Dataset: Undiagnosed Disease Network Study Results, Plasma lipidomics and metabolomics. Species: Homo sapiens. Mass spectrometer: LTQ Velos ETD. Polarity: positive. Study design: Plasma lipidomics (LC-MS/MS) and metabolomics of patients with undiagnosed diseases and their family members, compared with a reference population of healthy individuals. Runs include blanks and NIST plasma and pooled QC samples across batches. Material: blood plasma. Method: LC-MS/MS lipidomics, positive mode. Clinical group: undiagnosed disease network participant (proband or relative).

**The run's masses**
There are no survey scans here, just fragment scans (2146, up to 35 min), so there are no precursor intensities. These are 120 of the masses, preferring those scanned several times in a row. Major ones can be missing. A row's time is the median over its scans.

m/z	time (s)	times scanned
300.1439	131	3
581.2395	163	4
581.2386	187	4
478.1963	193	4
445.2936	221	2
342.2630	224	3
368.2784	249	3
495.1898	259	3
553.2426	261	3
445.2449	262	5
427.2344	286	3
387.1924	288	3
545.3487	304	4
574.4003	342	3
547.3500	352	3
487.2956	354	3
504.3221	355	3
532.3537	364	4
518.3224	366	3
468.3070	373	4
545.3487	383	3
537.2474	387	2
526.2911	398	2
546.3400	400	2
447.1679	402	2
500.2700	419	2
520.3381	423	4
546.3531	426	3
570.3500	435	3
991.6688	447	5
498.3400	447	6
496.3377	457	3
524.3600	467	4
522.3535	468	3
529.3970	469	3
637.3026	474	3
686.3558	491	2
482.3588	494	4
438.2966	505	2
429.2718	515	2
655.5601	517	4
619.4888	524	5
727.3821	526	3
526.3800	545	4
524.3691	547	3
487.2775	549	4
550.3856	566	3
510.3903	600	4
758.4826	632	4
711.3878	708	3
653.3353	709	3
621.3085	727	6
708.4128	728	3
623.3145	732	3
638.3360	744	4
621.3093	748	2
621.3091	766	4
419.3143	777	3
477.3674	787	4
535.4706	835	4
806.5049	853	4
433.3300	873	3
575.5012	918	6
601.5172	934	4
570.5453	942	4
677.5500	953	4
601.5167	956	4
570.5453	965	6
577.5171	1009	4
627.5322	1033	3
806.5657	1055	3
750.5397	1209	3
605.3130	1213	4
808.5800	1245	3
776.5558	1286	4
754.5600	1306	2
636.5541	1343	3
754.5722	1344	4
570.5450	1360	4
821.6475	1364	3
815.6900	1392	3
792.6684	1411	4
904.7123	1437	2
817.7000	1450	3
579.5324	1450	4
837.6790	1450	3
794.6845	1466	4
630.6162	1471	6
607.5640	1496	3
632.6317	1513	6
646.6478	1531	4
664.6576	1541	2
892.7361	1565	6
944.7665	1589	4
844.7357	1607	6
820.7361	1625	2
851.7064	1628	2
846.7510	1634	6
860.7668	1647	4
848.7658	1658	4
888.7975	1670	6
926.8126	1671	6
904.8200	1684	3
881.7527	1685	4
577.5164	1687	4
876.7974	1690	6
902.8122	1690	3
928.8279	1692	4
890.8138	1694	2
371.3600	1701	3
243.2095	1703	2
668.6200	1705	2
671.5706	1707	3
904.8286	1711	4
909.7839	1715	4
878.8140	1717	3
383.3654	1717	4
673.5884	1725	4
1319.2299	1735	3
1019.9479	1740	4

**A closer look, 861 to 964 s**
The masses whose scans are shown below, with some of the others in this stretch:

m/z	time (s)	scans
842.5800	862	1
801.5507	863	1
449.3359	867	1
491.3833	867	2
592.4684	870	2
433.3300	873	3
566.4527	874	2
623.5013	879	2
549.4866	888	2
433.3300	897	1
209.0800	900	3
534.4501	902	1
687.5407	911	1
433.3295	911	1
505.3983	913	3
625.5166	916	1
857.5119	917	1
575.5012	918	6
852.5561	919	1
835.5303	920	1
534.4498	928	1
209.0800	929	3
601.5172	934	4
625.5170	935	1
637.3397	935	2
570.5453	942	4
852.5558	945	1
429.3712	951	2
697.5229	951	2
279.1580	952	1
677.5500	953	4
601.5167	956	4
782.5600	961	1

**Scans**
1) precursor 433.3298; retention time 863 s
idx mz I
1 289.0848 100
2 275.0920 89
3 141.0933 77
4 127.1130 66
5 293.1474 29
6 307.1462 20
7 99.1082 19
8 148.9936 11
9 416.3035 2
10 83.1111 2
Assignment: Best ion formula, uncertain: C27H45O4+. A better scan would help confirm this. Some main peaks are unassigned, so the spectrum may be mixed.

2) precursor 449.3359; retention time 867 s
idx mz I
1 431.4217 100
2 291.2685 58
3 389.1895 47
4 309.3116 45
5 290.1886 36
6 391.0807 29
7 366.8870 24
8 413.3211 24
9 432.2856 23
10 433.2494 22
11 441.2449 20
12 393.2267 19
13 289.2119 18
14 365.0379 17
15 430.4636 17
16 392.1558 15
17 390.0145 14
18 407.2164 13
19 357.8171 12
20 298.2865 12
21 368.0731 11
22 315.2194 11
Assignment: Best ion formula, uncertain: C26H45N2O4+. A better scan would help confirm this. Some main peaks are unassigned, so the spectrum may be mixed.

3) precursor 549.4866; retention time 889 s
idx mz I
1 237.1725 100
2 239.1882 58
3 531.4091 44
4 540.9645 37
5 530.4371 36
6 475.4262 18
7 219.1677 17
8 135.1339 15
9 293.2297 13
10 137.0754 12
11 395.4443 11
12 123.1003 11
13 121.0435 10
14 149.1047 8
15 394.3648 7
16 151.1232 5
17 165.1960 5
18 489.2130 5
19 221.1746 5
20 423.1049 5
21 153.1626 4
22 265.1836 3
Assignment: The ion is C35H65O4+. A better scan would help confirm this. Some main peaks are unassigned, so the spectrum may be mixed.

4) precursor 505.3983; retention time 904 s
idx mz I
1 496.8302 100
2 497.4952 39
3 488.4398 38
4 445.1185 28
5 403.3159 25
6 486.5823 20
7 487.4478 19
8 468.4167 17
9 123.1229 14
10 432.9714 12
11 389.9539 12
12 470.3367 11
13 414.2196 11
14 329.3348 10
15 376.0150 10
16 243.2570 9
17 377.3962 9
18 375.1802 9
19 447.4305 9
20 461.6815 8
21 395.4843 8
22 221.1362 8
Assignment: Best ion formula, uncertain: C30H53N2O4+. A better scan would help confirm this. Some main peaks are unassigned, so the spectrum may be mixed.

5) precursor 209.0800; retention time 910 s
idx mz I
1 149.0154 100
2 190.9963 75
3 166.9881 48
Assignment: Best ion formula, uncertain: C11H13O4+. Some main peaks are unassigned, so the spectrum may be mixed.

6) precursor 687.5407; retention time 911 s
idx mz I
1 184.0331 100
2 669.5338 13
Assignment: The ion is C38H76N2O6P+. A better scan would help confirm this. Some main peaks are unassigned, so the spectrum may be mixed.

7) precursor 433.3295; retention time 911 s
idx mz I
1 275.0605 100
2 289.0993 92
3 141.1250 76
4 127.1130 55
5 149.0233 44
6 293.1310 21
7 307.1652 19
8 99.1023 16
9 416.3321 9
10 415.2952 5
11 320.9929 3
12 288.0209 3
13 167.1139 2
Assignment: Best ion formula, uncertain: C27H45O4+. A better scan would help confirm this. Some main peaks are unassigned, so the spectrum may be mixed.

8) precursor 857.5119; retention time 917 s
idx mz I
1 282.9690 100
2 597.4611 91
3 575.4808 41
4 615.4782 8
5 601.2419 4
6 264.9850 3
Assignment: A weak lead: PI 34:2, C43H79O13P, [M+Na]+. A better scan would help confirm this. Estimated probability 0.69.
Peaks:
575.4808 C40H63O2+
615.4782 C33H68NaO8+

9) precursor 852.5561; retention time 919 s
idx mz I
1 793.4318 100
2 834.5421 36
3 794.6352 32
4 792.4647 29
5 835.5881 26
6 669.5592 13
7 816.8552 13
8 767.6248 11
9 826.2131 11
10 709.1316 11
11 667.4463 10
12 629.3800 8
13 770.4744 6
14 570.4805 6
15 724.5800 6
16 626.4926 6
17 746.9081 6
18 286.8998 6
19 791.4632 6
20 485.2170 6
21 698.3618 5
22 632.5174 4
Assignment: Appears at about the same time as scan 8, and the two masses fit one molecule, C43H79O13P, as [M+Na]+ there and [M+NH4]+ here. That would make the ion C43H83NO13P+.

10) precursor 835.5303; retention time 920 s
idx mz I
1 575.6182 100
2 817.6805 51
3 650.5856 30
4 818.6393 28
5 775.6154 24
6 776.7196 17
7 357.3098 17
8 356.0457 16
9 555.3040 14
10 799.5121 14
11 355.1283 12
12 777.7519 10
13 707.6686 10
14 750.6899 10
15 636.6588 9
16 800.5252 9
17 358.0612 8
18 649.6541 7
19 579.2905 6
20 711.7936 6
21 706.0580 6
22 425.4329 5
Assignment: Appears at about the same time as scan 8, and together they fit one molecule, C43H79O13P, as [M+Na]+ there and [M+H]+ here. From this scan alone: Best ion formula, uncertain: C48H76NaO10+. A better scan would help confirm this. Some main peaks are unassigned, so the spectrum may be mixed.

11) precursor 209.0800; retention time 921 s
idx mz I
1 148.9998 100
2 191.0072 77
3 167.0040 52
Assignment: Best ion formula, uncertain: C11H13O4+. Some main peaks are unassigned, so the spectrum may be mixed.

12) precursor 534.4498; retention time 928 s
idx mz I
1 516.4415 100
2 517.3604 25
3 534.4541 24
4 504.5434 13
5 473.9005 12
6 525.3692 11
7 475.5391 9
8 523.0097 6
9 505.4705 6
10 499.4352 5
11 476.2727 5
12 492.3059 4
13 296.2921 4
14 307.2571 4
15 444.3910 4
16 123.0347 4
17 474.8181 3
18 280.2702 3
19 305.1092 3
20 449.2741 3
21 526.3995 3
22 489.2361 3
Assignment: Ion C33H60NO4+, likely [M+H]+ of C33H59NO4; structure open. Estimated probability 0.72.
Peaks:
516.4415 C33H58NO3+
534.4541 C33H60NO4+ precursor

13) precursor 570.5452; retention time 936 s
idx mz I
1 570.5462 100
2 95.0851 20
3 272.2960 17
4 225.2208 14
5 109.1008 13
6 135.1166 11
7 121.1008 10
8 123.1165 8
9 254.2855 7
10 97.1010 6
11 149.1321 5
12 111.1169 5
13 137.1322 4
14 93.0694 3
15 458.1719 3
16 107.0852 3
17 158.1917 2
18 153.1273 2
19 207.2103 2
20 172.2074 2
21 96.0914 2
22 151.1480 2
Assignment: By mass alone: 153.1273 C10H17O+, 151.1480 C11H19+, 149.1321 C11H17+, 137.1322 C10H17+, 135.1166 C10H15+, 123.1165 C9H15+, 121.1008 C9H13+, 111.1169 C8H15+, 109.1008 C8H13+, 107.0852 C8H11+, 97.1010 C7H13+, 95.0851 C7H11+, 93.0694 C7H9+.

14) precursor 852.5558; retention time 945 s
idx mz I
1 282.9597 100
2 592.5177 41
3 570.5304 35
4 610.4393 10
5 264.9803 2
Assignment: Best ion formula, uncertain: C48H79NNaO10+. Another ion of the same compound would help confirm this.

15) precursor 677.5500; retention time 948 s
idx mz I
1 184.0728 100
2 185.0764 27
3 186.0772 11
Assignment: Reads as inorganic or metal-containing ion. A better scan would help confirm this. Estimated probability 0.75.

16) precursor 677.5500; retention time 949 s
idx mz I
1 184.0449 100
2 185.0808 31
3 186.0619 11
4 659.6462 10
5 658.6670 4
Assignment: Reads as inorganic or metal-containing ion. A better scan would help confirm this. Estimated probability 0.70.

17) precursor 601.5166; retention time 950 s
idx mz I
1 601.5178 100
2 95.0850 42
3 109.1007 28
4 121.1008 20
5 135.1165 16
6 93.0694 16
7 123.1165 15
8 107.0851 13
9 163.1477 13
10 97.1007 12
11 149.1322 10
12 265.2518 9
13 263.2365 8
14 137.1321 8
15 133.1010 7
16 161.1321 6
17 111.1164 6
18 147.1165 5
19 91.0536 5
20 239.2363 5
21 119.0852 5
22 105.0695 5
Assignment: Ion C39H69O4+, likely [M+H-H2O]+ of C39H70O5; structure open. Estimated probability 0.83.
Peaks:
91.0536 C7H7+
93.0694 C7H9+
95.0850 C7H11+
97.1007 C7H13+
105.0695 C8H9+
107.0851 C8H11+
109.1007 C8H13+
111.1164 C8H15+
119.0852 C9H11+
121.1008 C9H13+
123.1165 C9H15+
133.1010 C10H13+
135.1165 C10H15+
137.1321 C10H17+
147.1165 C11H15+
149.1322 C11H17+
161.1321 C12H17+
163.1477 C12H19+
239.2363 C16H31O+
263.2365 C18H31O+
265.2518 C18H33O+
601.5178 C39H69O4+ precursor

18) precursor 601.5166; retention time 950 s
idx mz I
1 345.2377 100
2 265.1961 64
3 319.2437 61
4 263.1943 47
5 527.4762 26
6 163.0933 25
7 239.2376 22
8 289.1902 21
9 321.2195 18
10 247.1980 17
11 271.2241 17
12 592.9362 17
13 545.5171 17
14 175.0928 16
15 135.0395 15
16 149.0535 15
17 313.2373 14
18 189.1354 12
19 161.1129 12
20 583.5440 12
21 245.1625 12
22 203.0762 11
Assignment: Best ion formula, uncertain: C39H69O4+. A better scan would help confirm this.

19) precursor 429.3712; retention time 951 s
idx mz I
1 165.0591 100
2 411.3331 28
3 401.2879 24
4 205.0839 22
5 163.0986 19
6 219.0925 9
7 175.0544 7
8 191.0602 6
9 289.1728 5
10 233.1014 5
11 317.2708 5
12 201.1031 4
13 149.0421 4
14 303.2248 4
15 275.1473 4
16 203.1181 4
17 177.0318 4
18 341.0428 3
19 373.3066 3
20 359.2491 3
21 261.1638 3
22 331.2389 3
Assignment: The ion is C29H49O2+. A better scan would help confirm this. Some main peaks are unassigned, so the spectrum may be mixed.

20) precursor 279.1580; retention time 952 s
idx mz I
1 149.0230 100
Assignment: Ion C16H23O4+, likely [M+H]+ of C16H22O4; structure open. Estimated probability 0.78.
Possible structures for C16H22O4 [M+H]+ (probability):
0.27 Dibutyl phthalate, CCCCOC(=O)c1ccccc1C(=O)OCCCC
0.08 Diisobutyl phthalate, CC(C)COC(=O)c1ccccc1C(=O)OCC(C)C
0.07 Octyl hydrogen phthalate, CCCCCCCCOC(=O)c1ccccc1C(=O)O
0.58 none of these
Peaks:
149.0230 C8H5O3+

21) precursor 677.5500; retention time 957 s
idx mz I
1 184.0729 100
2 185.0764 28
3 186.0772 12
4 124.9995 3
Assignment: Reads as inorganic or metal-containing ion. A better scan would help confirm this. Estimated probability 0.61.

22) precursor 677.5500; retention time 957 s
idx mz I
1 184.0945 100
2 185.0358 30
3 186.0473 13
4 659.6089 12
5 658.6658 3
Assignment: Reads as inorganic or metal-containing ion. A better scan would help confirm this. Estimated probability 0.77.

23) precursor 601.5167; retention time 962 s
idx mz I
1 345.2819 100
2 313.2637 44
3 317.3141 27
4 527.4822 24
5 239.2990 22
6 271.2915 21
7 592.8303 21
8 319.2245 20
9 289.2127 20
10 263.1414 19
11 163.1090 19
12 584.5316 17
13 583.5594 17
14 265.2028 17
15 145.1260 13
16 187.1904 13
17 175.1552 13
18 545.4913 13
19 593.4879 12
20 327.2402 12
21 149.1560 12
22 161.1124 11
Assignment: The ion is C39H69O4+. A better scan would help confirm this.

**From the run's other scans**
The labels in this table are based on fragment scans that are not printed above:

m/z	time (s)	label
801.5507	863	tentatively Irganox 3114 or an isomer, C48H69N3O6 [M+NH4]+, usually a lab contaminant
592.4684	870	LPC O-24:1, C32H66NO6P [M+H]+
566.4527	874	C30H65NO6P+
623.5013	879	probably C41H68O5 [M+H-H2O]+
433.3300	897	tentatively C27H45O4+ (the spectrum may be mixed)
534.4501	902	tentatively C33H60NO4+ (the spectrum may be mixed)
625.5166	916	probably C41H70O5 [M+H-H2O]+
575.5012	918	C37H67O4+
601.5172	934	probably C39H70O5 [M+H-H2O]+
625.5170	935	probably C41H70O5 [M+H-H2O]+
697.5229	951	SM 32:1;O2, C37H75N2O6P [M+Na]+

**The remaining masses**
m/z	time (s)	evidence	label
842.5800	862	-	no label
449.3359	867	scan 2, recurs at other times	tentatively C26H45N2O4+ (the spectrum may be mixed) (perhaps background, or a peak's tail)
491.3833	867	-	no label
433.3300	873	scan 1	tentatively C27H45O4+ (the spectrum may be mixed)
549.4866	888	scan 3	probably C35H65O4+ (the spectrum may be mixed)
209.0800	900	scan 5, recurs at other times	tentatively C11H13O4+ (the spectrum may be mixed) (perhaps background, or a peak's tail)
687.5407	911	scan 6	probably C38H76N2O6P+ (the spectrum may be mixed)
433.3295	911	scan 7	tentatively C27H45O4+ (the spectrum may be mixed)
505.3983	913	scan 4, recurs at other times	tentatively C30H53N2O4+ (the spectrum may be mixed) (perhaps background, or a peak's tail)
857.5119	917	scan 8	tentatively PI 34:2, C43H79O13P [M+Na]+
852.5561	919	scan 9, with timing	probably [M+NH4]+ of the molecule that gives 857.5119 (tentatively PI 34:2)
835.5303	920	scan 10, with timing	tentatively C48H76NaO10+ (the spectrum may be mixed), though it may just be [M+H]+ of the molecule that gives 857.5119 (tentatively PI 34:2)
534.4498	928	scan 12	probably C33H59NO4 [M+H]+
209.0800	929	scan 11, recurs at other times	tentatively C11H13O4+ (the spectrum may be mixed) (perhaps background, or a peak's tail)
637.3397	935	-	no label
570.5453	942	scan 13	no label
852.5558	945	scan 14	tentatively C48H79NNaO10+
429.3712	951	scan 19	probably C29H49O2+ (the spectrum may be mixed)
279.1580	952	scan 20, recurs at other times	probably C16H22O4 [M+H]+ (perhaps background, or a peak's tail)
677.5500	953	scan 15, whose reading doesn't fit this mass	no label
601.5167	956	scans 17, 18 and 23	probably C39H70O5 [M+H-H2O]+
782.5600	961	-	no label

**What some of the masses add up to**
- At 917 s, 2 masses probably come from one molecule, tentatively PI 34:2 (C43H79O13P): 857.5119 [M+Na]+ and 852.5561 [M+NH4]+.